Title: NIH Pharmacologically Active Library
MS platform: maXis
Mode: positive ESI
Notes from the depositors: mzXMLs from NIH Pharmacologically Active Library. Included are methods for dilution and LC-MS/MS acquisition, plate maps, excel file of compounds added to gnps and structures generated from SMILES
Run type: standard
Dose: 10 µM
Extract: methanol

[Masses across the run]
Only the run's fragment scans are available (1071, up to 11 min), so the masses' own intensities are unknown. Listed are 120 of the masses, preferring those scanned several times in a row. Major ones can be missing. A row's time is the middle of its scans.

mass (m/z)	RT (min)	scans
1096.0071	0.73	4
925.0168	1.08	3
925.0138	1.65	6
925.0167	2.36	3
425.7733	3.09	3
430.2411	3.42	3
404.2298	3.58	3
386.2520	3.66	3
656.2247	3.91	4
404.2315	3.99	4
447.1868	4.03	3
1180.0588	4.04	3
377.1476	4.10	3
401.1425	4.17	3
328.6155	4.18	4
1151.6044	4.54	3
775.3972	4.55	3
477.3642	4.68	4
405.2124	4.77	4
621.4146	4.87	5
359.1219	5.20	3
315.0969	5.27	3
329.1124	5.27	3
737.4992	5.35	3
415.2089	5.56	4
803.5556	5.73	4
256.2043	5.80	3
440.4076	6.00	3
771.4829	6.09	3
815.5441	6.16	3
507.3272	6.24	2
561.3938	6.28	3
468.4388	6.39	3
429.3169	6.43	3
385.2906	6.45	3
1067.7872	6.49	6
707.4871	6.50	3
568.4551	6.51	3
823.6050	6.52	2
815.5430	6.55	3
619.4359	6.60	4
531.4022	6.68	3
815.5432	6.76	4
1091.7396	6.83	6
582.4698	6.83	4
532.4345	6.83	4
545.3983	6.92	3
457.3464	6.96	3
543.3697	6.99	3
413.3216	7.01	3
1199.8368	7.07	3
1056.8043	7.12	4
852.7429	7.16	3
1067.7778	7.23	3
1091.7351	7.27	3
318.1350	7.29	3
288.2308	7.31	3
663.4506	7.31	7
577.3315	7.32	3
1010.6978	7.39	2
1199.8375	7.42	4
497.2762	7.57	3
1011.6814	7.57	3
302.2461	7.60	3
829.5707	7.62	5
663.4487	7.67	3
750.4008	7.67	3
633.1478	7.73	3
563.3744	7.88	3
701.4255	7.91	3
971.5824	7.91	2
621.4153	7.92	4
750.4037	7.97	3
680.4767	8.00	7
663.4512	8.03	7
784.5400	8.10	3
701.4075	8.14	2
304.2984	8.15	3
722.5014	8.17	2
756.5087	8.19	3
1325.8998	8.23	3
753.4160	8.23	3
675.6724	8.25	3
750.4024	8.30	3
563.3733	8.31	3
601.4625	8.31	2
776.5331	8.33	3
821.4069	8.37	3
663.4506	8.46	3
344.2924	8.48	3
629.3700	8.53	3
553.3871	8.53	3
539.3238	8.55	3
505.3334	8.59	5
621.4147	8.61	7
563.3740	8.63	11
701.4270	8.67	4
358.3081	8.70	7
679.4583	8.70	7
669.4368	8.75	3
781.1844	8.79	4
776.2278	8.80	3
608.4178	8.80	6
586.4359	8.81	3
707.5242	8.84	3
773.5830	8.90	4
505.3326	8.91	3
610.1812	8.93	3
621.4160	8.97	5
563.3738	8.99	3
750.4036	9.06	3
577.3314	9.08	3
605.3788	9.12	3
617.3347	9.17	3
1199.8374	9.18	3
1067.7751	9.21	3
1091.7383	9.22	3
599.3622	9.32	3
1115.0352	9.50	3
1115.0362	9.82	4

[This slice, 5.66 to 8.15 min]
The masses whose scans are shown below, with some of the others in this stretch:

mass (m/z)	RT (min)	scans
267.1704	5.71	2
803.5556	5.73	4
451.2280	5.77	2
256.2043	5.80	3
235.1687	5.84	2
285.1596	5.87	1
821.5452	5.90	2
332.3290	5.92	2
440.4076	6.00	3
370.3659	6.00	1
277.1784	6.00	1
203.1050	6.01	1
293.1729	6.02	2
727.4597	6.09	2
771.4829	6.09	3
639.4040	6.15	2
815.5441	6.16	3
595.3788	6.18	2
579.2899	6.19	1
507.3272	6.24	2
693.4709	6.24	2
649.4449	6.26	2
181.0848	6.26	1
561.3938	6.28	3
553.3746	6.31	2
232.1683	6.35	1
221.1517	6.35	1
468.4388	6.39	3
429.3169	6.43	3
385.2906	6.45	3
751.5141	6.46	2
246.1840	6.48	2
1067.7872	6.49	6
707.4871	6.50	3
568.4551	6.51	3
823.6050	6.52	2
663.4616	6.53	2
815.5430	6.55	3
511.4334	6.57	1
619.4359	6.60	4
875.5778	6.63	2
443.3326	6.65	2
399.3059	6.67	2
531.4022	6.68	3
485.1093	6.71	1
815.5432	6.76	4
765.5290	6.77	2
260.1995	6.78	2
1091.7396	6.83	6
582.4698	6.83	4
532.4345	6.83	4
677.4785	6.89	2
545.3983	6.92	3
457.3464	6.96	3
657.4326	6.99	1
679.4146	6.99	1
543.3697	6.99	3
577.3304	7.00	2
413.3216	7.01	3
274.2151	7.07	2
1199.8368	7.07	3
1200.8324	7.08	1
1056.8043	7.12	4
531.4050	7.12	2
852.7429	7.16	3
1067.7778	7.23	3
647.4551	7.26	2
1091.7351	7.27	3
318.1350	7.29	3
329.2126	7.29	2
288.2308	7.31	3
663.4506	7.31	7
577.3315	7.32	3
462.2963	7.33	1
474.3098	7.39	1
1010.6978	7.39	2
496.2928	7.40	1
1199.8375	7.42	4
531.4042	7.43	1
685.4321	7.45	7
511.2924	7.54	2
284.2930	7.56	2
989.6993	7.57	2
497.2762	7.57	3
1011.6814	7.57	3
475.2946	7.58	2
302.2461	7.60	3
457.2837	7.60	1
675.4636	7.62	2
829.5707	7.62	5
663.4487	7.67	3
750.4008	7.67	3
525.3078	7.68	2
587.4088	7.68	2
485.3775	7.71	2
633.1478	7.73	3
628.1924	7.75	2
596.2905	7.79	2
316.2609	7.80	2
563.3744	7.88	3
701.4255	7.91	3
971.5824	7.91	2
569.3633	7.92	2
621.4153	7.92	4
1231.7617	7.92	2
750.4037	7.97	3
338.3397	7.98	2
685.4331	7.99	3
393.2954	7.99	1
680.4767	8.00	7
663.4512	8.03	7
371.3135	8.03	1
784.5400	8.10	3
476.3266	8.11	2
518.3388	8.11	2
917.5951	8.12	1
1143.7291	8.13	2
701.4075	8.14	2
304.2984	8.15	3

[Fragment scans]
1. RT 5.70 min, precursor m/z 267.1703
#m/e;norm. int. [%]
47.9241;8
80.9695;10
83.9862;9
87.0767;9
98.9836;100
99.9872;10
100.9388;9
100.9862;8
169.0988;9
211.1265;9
Ion C12H28O4P+, likely [M+H]+ of C12H27O4P; structure open. Estimated probability 0.78. Likely class: Organic phosphoric acids and derivatives. A better scan would help confirm this.
Peak assignments:
- 98.9836: H4O4P+
- 169.0988: C6H18O3P+

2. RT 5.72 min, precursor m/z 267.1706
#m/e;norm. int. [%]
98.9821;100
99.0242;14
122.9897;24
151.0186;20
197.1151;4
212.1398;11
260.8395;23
Ion C12H28O4P+, likely [M+H]+ of C12H27O4P; structure open. A better scan would help confirm this. Estimated probability 0.75.
Peak assignments:
- 98.9821: H4O4P+

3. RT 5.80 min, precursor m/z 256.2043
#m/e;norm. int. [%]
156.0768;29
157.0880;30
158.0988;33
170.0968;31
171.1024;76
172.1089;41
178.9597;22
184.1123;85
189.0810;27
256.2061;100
Tentative composition C18H26N+. Some main peaks are unassigned, so the spectrum may be mixed.

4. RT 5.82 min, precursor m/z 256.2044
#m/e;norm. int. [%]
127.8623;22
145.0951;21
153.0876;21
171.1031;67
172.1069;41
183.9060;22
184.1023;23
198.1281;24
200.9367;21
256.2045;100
Tentative composition C18H26N+. A better scan would help confirm this. Some main peaks are unassigned, so the spectrum may be mixed.

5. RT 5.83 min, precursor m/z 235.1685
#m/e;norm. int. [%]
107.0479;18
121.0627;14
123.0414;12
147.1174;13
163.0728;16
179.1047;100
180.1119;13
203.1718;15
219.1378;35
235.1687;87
Tentative composition C15H23O2+. Estimated probability 0.87.
Peak assignments:
- 107.0479: C7H7O+
- 121.0627: C8H9O+
- 147.1174: C11H15+
- 179.1047: C11H15O2+
- 219.1378: C14H19O2+
- 235.1687: C15H23O2+ precursor

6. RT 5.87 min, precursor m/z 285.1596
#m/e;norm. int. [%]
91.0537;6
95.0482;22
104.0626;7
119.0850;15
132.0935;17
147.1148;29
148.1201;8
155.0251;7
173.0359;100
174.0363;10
Ion C15H26O3P+, likely [M+H]+ of C15H25O3P; structure open. Estimated probability 0.89. Likely class: Benzene and substituted derivatives. A better scan would help confirm this.
Peak assignments:
- 91.0537: C7H7+
- 119.0850: C9H11+
- 147.1148: C11H15+
- 173.0359: C7H10O3P+

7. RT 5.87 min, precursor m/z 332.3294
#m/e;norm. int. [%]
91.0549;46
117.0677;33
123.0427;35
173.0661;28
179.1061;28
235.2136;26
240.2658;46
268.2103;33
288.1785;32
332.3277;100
Tentative composition C23H42N+. A better scan would help confirm this. Some main peaks are unassigned, so the spectrum may be mixed.

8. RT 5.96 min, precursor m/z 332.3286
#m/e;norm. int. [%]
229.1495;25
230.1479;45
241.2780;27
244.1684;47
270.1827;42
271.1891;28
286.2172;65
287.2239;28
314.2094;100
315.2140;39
Tentative composition C23H42N+. A better scan would help confirm this. Some main peaks are unassigned, so the spectrum may be mixed.

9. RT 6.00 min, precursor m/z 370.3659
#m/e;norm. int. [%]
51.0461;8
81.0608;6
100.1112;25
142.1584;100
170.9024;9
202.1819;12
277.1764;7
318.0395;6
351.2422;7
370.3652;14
Tentative composition C23H48NO2+. Estimated probability 0.57.
Peak assignments:
- 100.1112: C6H14N+
- 142.1584: C9H20N+
- 202.1819: C11H24NO2+
- 370.3652: C23H48NO2+ precursor

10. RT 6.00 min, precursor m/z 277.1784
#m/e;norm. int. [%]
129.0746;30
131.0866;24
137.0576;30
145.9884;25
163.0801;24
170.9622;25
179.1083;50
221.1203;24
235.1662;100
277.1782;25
Tentative composition C17H25O3+. A better scan would help confirm this. Some main peaks are unassigned, so the spectrum may be mixed.

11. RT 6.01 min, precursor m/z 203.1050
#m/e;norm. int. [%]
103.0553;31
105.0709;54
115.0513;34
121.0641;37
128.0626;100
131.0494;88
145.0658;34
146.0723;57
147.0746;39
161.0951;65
Tentative composition C13H15O2+. Estimated probability 0.86.
Structure candidates for C13H14O2 [M+H]+, most likely first:
- octadecanoyl-[ACP], C=C(C)C1Cc2cc(C(C)=O)ccc2O1, p=0.09
- COc1ccc2c(c1)C1CC(=O)C1CC2, p=0.05
- COc1cccc2c1C1CC(=O)C1CC2, p=0.05
- not listed, p=0.81
Peak assignments:
- 103.0553: C8H7+
- 105.0709: C8H9+
- 121.0641: C8H9O+
- 131.0494: C9H7O+
- 145.0658: C10H9O+
- 161.0951: C11H13O+

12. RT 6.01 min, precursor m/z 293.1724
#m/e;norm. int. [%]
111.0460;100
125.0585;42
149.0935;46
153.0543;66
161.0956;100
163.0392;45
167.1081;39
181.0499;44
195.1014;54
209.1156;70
Tentative composition C17H25O4+. A better scan would help confirm this. Some main peaks are unassigned, so the spectrum may be mixed.

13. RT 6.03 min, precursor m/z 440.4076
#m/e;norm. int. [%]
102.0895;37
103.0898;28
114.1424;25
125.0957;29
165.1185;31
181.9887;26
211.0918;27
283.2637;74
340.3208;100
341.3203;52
The ion is C27H54NO3+. A better scan would help confirm this. Some main peaks are unassigned, so the spectrum may be mixed.

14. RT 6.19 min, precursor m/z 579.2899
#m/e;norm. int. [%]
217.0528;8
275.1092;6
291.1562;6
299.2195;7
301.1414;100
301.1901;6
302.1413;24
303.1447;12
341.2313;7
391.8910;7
Tentative composition C32H44NaO8+. A better scan would help confirm this. Estimated probability 0.83.
Peak assignments:
- 303.1447: C14H23O7+

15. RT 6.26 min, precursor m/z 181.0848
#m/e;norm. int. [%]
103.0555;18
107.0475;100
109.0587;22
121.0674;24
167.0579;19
Ion C10H13O3+, likely [M+H]+ of C10H12O3; structure open. Estimated probability 0.76.
Structure candidates for C10H12O3 [M+H]+, most likely first:
- Methyl 3-(4-hydroxyphenyl)propionate, COC(=O)CCc1ccc(O)cc1, p=0.14
- not listed, p=0.86
Peak assignments:
- 103.0555: C8H7+
- 107.0475: C7H7O+

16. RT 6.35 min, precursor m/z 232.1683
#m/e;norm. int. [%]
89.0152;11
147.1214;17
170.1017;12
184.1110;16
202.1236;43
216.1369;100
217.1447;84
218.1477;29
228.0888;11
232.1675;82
Tentative composition C15H22NO+. Estimated probability 0.57.
Peak assignments:
- 184.1110: C13H14N+
- 202.1236: C13H16NO+
- 216.1369: C14H18NO+
- 232.1675: C15H22NO+ precursor

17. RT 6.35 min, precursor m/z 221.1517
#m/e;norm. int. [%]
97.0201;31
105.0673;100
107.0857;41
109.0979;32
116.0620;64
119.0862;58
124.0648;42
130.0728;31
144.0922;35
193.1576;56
Tentative composition C14H21O2+. A better scan would help confirm this. Some main peaks are unassigned, so the spectrum may be mixed.

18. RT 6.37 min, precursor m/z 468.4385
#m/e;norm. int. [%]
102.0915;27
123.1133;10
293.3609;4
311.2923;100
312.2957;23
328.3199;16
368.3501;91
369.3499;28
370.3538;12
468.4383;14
[M+H]+ of C29H57NO3; probably CCCCCCCCCCCCCCCCCC(=O)OCCN1C(C)(C)CC(O)CC1(C)C or a near isomer. Estimated probability 0.73. Likely class: Fatty Acyls.
Peak assignments:
- 102.0915: C5H12NO+
- 311.2923: C20H39O2+
- 328.3199: C20H42NO2+
- 368.3501: C23H46NO2+
- 369.3499: C27H45+
- 468.4383: C29H58NO3+ precursor

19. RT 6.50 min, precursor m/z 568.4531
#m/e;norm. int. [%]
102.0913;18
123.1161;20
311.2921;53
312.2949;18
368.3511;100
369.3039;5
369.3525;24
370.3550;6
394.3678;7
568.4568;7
Tentative composition C33H62NO6+. A better scan would help confirm this. Estimated probability 0.71.
Structure candidates for C33H61NO6 [M+H]+, most likely first:
- CCCCCCCCCCCCCCCCCC(=O)OCCN1C(C)(C)CC(OC(=O)CCC(=O)O)CC1(C)C (in silico), p=0.14
- not listed, p=0.86
Peak assignments:
- 102.0913: C5H12NO+
- 123.1161: C9H15+
- 311.2921: C20H39O2+
- 368.3511: C23H46NO2+
- 394.3678: C25H48NO2+
- 568.4568: C33H62NO6+ precursor

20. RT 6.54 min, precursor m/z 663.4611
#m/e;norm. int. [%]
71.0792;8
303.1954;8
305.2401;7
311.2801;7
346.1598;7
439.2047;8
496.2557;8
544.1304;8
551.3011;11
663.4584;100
Tentative composition C42H64O4P+. A better scan would help confirm this.

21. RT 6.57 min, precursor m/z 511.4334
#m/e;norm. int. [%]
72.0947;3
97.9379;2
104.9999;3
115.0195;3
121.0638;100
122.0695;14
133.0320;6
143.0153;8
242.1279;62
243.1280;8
[M]+ of C32H55N4O; a weak lead is Thonzonium, CCCCCCCCCCCCCCCC[N+](C)(C)CCN(Cc1ccc(OC)cc1)c1ncccn1 or something close to it. A better scan would help confirm this. Estimated probability 0.54.
Peak assignments:
- 121.0638: C8H9O+
- 242.1279: C14H16N3O+

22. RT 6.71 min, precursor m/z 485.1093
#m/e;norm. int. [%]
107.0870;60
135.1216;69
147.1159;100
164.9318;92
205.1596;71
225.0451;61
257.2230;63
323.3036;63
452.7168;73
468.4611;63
Tentative composition C23H21F3N2NaO3S+. Another ion of the same compound would help confirm this. Some main peaks are unassigned, so the spectrum may be mixed.

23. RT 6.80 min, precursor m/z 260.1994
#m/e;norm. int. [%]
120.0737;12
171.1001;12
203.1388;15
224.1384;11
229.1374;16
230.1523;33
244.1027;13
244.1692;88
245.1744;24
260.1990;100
Tentative composition C17H26NO+. A better scan would help confirm this.

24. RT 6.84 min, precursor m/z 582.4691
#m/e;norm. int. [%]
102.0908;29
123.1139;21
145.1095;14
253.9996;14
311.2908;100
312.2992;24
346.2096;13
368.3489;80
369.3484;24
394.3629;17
Tentative composition C34H64NO6+. A better scan would help confirm this. Estimated probability 0.78.
Peak assignments:
- 102.0908: C5H12NO+
- 311.2908: C20H39O2+
- 368.3489: C23H46NO2+
- 394.3629: C25H48NO2+

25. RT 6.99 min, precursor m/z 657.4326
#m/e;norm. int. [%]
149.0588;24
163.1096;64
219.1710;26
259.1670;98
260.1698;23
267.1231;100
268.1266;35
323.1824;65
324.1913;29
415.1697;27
Likely CC(C)(C)c1cc(CCC(=O)OCC(CO)(CO)COC(=O)CCc2cc(C(C)(C)C)c(O)c(C(C)(C)C)c2)cc(C(C)(C)C)c1O (C39H60O8, [M+H]+). Estimated probability 0.71.
Structure candidates for C39H60O8 [M+H]+, most likely first:
- CC(C)(C)c1cc(CCC(=O)OCC(CO)(CO)COC(=O)CCc2cc(C(C)(C)C)c(O)c(C(C)(C)C)c2)cc(C(C)(C)C)c1O, p=0.71
- not listed, p=0.29
Peak assignments:
- 149.0588: C9H9O2+
- 163.1096: C11H15O+
- 259.1670: C17H23O2+
- 267.1231: C14H19O5+
- 323.1824: C18H27O5+
- 415.1697: C23H27O7+

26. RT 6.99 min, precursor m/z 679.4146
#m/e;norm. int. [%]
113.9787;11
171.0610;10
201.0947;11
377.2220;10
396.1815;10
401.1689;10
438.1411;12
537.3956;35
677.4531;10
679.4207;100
Comes out with scan 25, and the two masses fit one molecule, C39H60O8, as [M+H]+ there and [M+Na]+ here. That would make the ion C39H60NaO8+.

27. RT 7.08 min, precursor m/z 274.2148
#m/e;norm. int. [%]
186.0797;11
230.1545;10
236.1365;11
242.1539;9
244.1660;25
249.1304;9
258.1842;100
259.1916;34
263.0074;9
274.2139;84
Ion C18H28NO+, likely [M+H]+ of C18H27NO; structure open. A better scan would help confirm this. Estimated probability 0.79.
Structure candidates for C18H27NO [M+H]+, most likely first:
- 5,7-ditert-butyl-2-propan-2-yl-1,3-benzoxazole, CC(C)c1nc2cc(C(C)(C)C)cc(C(C)(C)C)c2o1, p=0.22
- CC(C)(C)c1cc(C2=NCCC2)cc(C(C)(C)C)c1O (in silico), p=0.10
- 4,7-ditert-butyl-5-propan-2-ylfuro[2,3-c]pyridine, CC(C)c1nc(C(C)(C)C)c2occc2c1C(C)(C)C, p=0.03
- not listed, p=0.65
Peak assignments:
- 230.1545: C15H20NO+
- 244.1660: C16H22NO+
- 258.1842: C17H24NO+
- 274.2139: C18H28NO+ precursor

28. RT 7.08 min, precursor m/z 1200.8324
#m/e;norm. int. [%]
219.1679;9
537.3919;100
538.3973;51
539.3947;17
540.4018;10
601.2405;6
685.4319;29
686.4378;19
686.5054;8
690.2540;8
Tentative composition C62H110N11O12+. Some main peaks are unassigned, so the spectrum may be mixed.

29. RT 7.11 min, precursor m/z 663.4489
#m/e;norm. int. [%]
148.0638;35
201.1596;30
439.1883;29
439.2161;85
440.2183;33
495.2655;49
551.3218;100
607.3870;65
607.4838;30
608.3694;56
Tentative composition C42H64O4P+. A better scan would help confirm this. Some main peaks are unassigned, so the spectrum may be mixed.

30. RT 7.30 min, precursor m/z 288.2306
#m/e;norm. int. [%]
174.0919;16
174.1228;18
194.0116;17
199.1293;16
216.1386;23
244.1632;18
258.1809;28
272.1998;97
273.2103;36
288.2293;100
Tentative composition C19H30NO+. A better scan would help confirm this. Some main peaks are unassigned, so the spectrum may be mixed.

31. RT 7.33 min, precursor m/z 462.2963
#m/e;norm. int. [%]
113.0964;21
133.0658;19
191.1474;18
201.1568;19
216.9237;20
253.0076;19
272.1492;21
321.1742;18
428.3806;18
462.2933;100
Tentative composition C28H41NNaO3+. Another ion of the same compound would help confirm this. Some main peaks are unassigned, so the spectrum may be mixed.

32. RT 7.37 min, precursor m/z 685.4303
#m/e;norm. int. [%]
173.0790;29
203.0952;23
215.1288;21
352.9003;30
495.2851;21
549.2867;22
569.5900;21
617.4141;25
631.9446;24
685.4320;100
Tentative composition C42H63NaO4P+. Another ion of the same compound would help confirm this.

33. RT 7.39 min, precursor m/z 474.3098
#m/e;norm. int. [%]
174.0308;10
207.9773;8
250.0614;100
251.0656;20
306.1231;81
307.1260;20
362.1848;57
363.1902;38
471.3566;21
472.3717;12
Tentative composition C28H45NO3P+. A better scan would help confirm this. Estimated probability 0.71.
Structure candidates for C28H44NO3P [M+H]+, most likely first:
- CC(C)(C)c1ccc(OP(N)(=O)Oc2ccc(C(C)(C)C)cc2C(C)(C)C)c(C(C)(C)C)c1 (in silico), p=0.10
- not listed, p=0.90
Peak assignments:
- 174.0308: C6H9NO3P+
- 306.1231: C16H21NO3P+
- 362.1848: C20H29NO3P+

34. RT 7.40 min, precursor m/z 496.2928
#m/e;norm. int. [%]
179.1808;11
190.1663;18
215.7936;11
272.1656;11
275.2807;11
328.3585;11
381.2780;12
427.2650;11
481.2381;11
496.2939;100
Tentative composition C28H44NNaO3P+. Another ion of the same compound would help confirm this.

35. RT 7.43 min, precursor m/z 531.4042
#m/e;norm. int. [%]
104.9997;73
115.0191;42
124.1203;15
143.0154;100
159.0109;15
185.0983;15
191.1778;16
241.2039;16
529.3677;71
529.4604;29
Tentative composition C30H59O5S+. A better scan would help confirm this.

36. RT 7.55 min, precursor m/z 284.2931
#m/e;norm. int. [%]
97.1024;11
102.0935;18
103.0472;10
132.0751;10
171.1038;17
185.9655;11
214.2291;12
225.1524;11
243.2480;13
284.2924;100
Tentative composition C18H38NO+. A better scan would help confirm this.

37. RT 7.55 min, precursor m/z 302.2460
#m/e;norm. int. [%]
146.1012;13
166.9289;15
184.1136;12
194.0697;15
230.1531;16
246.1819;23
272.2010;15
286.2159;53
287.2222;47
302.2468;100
Tentative composition C20H32NO+. A better scan would help confirm this.

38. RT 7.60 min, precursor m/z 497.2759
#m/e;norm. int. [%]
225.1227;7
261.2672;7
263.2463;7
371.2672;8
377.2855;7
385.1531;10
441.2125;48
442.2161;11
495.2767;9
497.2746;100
Tentative composition C28H43NaO4P+. Another ion of the same compound would help confirm this.

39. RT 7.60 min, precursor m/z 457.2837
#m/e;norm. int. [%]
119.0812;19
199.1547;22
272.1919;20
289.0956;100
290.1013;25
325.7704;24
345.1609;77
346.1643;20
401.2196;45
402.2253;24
Tentative composition C28H42O3P+. Another ion of the same compound would help confirm this. Some main peaks are unassigned, so the spectrum may be mixed.

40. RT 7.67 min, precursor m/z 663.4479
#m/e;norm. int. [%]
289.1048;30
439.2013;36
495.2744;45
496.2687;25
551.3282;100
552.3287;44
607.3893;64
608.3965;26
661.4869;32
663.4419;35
[M+H]+ of C42H63O4P; a weak lead is Tris(2,4-di-tert-butylphenyl)phosphate, CC(C)(C)c1ccc(OP(=O)(Oc2ccc(C(C)(C)C)cc2C(C)(C)C)Oc2ccc(C(C)(C)C)cc2C(C)(C)C)c(C(C)(C)C)c1 or something close to it. Estimated probability 0.58. Likely class: Organic phosphoric acids and derivatives.
Structure candidates for C42H63O4P [M+H]+, most likely first:
- Tris(2,4-di-tert-butylphenyl)phosphate, CC(C)(C)c1ccc(OP(=O)(Oc2ccc(C(C)(C)C)cc2C(C)(C)C)Oc2ccc(C(C)(C)C)cc2C(C)(C)C)c(C(C)(C)C)c1, p=0.43
- tris(2,6-ditert-butylphenyl) phosphate, CC(C)(C)c1cccc(C(C)(C)C)c1OP(=O)(Oc1c(C(C)(C)C)cccc1C(C)(C)C)Oc1c(C(C)(C)C)cccc1C(C)(C)C, p=0.07
- tris(2,5-ditert-butylphenyl) phosphate, CC(C)(C)c1ccc(C(C)(C)C)c(OP(=O)(Oc2cc(C(C)(C)C)ccc2C(C)(C)C)Oc2cc(C(C)(C)C)ccc2C(C)(C)C)c1, p=0.03
- not listed, p=0.47
Peak assignments:
- 439.2013: C26H32O4P+
- 551.3282: C34H48O4P+
- 607.3893: C38H56O4P+

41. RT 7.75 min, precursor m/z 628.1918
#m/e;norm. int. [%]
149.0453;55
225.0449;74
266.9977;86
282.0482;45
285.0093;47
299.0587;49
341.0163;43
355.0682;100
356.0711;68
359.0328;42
Tentative composition C27H34NO16+. Estimated probability 0.89. Likely class: Flavonoids.
Peak assignments:
- 149.0453: C5H9O5+
- 266.9977: C7H7O11+
- 285.0093: C7H9O12+
- 299.0587: C9H15O11+

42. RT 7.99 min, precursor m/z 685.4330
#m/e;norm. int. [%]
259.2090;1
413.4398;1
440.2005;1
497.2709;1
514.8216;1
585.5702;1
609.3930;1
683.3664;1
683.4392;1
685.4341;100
Tentative composition C42H63NaO4P+. Another ion of the same compound would help confirm this.

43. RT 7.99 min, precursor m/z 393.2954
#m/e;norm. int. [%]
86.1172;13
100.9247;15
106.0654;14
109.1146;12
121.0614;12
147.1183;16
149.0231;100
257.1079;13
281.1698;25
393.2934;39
Tentative composition C22H42NaO4+. A better scan would help confirm this.

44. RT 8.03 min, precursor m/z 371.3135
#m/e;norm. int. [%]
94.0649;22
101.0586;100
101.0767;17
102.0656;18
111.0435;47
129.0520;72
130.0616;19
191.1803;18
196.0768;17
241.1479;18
Tentative composition C22H43O4+. Some main peaks are unassigned, so the spectrum may be mixed.

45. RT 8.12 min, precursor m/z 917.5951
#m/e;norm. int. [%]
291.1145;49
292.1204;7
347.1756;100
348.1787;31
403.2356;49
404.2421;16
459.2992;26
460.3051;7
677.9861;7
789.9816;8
Tentative composition C56H87O6P2+. Estimated probability 0.60.

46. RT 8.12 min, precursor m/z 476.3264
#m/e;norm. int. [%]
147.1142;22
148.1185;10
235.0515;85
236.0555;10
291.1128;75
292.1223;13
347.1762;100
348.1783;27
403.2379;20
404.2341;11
Tentatively bis(2,4-ditert-butylphenyl) hydrogen phosphite, CC(C)(C)c1ccc(OP(O)Oc2ccc(C(C)(C)C)cc2C(C)(C)C)c(C(C)(C)C)c1 (C28H43O3P, [M+NH4]+). Estimated probability 0.53. Likely class: Benzene and substituted derivatives.
Structure candidates for C28H43O3P [M+NH4]+, most likely first:
- bis(2,4-ditert-butylphenyl) hydrogen phosphite, CC(C)(C)c1ccc(OP(O)Oc2ccc(C(C)(C)C)cc2C(C)(C)C)c(C(C)(C)C)c1, p=0.53
- not listed, p=0.47
Peak assignments:
- 291.1128: C16H20O3P+
- 347.1762: C20H28O3P+
- 403.2379: C24H36O3P+
- 404.2341: C23H35NO3P+

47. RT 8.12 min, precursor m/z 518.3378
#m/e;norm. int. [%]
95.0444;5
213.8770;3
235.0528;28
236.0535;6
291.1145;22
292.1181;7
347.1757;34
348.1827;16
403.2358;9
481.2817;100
Tentative composition C30H49NO4P+. Some main peaks are unassigned, so the spectrum may be mixed.

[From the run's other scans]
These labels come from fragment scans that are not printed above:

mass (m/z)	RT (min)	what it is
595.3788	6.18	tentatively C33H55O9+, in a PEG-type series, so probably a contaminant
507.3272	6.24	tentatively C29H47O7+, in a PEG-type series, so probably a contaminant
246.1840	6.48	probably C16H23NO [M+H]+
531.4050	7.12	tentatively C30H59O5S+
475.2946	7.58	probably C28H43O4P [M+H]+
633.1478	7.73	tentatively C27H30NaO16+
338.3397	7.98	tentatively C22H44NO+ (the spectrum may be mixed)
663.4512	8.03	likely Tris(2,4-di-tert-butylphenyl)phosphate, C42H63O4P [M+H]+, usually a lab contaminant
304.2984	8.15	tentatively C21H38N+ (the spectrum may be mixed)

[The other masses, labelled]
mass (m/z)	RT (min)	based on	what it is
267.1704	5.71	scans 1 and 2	probably C12H27O4P [M+H]+
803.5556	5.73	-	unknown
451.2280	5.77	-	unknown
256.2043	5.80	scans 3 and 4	tentatively C18H26N+ (the spectrum may be mixed)
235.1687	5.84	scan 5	tentatively C15H23O2+
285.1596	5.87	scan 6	probably C15H25O3P [M+H]+
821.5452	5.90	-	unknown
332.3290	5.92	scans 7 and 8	tentatively C23H42N+ (the spectrum may be mixed)
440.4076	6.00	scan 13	probably C27H54NO3+ (the spectrum may be mixed)
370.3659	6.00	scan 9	tentatively C23H48NO2+
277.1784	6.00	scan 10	tentatively C17H25O3+ (the spectrum may be mixed)
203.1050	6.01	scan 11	tentatively C13H15O2+
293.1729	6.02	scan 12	tentatively C17H25O4+ (the spectrum may be mixed)
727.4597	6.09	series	probably an ethoxylated polymer, one of a series 44.026 Da apart in neutral mass
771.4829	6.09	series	probably an ethoxylated polymer, one of a series 44.026 Da apart in neutral mass
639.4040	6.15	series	probably an ethoxylated polymer, one of a series 44.026 Da apart in neutral mass
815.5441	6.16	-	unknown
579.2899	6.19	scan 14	tentatively C32H44NaO8+
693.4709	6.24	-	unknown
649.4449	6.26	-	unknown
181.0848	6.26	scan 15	probably C10H12O3 [M+H]+
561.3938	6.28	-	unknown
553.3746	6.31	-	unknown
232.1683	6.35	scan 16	tentatively C15H22NO+
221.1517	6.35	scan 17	tentatively C14H21O2+ (the spectrum may be mixed)
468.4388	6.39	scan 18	likely CCCCCCCCCCCCCCCCCC(=O)OCCN1C(C)(C)CC(O)CC1(C)C or an isomer, C29H57NO3 [M+H]+, usually a lab contaminant
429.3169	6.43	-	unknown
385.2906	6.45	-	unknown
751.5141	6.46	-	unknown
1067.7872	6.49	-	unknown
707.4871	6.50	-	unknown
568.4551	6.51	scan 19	tentatively C33H62NO6+
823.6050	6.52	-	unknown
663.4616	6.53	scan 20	tentatively C42H64O4P+
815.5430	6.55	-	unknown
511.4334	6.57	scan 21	tentatively Thonzonium or an isomer, C32H55N4O [M]+
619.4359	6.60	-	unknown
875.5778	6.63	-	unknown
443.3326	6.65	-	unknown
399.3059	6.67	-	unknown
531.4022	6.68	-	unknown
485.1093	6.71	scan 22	tentatively C23H21F3N2NaO3S+ (the spectrum may be mixed)
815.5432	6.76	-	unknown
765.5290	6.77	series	probably an ethoxylated polymer, one of a series 44.026 Da apart in neutral mass
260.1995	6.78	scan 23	tentatively C17H26NO+
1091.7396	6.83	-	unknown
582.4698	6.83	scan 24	tentatively C34H64NO6+
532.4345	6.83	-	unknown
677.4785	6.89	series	probably an ethoxylated polymer, one of a series 44.026 Da apart in neutral mass
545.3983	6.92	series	probably an ethoxylated polymer, one of a series 44.026 Da apart in neutral mass
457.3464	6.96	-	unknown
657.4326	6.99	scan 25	likely CC(C)(C)c1cc(CCC(=O)OCC(CO)(CO)COC(=O)CCc2cc(C(C)(C)C)c(O)c(C(C)(C)C)c2)cc(C(C)(C)C)c1O, C39H60O8 [M+H]+, usually a lab contaminant
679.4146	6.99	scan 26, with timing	probably [M+Na]+ of the molecule that gives 657.4326 (C39H60O8), usually a lab contaminant
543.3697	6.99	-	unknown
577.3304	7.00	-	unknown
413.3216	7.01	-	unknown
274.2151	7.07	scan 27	probably C18H27NO [M+H]+
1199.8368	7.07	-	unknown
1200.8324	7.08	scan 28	tentatively C62H110N11O12+ (the spectrum may be mixed)
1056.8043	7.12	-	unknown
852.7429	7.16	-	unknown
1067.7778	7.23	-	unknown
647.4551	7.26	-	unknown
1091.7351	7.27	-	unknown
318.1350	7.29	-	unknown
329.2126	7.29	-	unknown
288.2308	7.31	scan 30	tentatively C19H30NO+ (the spectrum may be mixed)
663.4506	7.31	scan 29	tentatively C42H64O4P+ (the spectrum may be mixed)
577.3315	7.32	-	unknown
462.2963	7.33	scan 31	tentatively C28H41NNaO3+ (the spectrum may be mixed)
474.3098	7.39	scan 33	tentatively C28H45NO3P+
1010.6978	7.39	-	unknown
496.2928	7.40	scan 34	tentatively C28H44NNaO3P+
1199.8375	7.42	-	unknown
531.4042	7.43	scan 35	tentatively C30H59O5S+
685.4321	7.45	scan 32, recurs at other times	tentatively C42H63NaO4P+ (perhaps background, or a peak's tail)
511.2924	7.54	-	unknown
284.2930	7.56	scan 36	tentatively C18H38NO+
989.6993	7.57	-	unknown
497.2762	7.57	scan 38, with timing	probably [M+Na]+ of the molecule that gives 475.2946 (C28H43O4P)
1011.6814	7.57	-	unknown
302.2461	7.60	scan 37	tentatively C20H32NO+
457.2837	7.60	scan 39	tentatively C28H42O3P+ (the spectrum may be mixed)
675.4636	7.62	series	probably an ethoxylated polymer, one of a series 44.026 Da apart in neutral mass
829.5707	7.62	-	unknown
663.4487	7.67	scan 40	tentatively Tris(2,4-di-tert-butylphenyl)phosphate or an isomer, C42H63O4P [M+H]+, usually a lab contaminant
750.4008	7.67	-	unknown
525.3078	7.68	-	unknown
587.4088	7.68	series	probably an ethoxylated polymer, one of a series 44.026 Da apart in neutral mass
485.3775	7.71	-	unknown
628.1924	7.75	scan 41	tentatively C27H34NO16+
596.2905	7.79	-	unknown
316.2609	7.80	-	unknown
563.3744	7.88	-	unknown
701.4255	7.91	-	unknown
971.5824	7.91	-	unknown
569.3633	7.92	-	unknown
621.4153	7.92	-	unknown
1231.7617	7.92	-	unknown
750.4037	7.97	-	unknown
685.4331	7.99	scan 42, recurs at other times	tentatively C42H63NaO4P+ (perhaps background, or a peak's tail)
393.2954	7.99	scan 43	tentatively C22H42NaO4+
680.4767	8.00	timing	probably [M+NH4]+ of the molecule that gives 663.4512 (likely Tris(2,4-di-tert-butylphenyl)phosphate), usually a lab contaminant
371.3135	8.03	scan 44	tentatively C22H43O4+ (the spectrum may be mixed)
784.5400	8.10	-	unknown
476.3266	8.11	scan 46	tentatively bis(2,4-ditert-butylphenyl) hydrogen phosphite, C28H43O3P [M+NH4]+, usually a lab contaminant
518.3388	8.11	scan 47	tentatively C30H49NO4P+ (the spectrum may be mixed)
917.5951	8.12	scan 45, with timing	probably [2M+H]+ of the molecule that gives 476.3266 (C28H43O3P), usually a lab contaminant
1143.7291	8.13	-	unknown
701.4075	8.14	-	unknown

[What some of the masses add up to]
- At 6.99 min, 2 masses probably come from one molecule, likely CC(C)(C)c1cc(CCC(=O)OCC(CO)(CO)COC(=O)CCc2cc(C(C)(C)C)c(O)c(C(C)(C)C)c2)cc(C(C)(C)C)c1O (C39H60O8), usually a lab contaminant: 657.4326 [M+H]+ and 679.4146 [M+Na]+.
- At 7.58 min, 2 masses probably come from one molecule, C28H43O4P: 475.2946 [M+H]+ and 497.2762 [M+Na]+.
- At 8.03 min, 2 masses probably come from one molecule, likely Tris(2,4-di-tert-butylphenyl)phosphate (C42H63O4P), usually a lab contaminant: 663.4512 [M+H]+ and 680.4767 [M+NH4]+.
- At 8.11 min, 2 masses probably come from one molecule, tentatively bis(2,4-ditert-butylphenyl) hydrogen phosphite (C28H43O3P), usually a lab contaminant: 476.3266 [M+NH4]+ and 917.5951 [2M+H]+.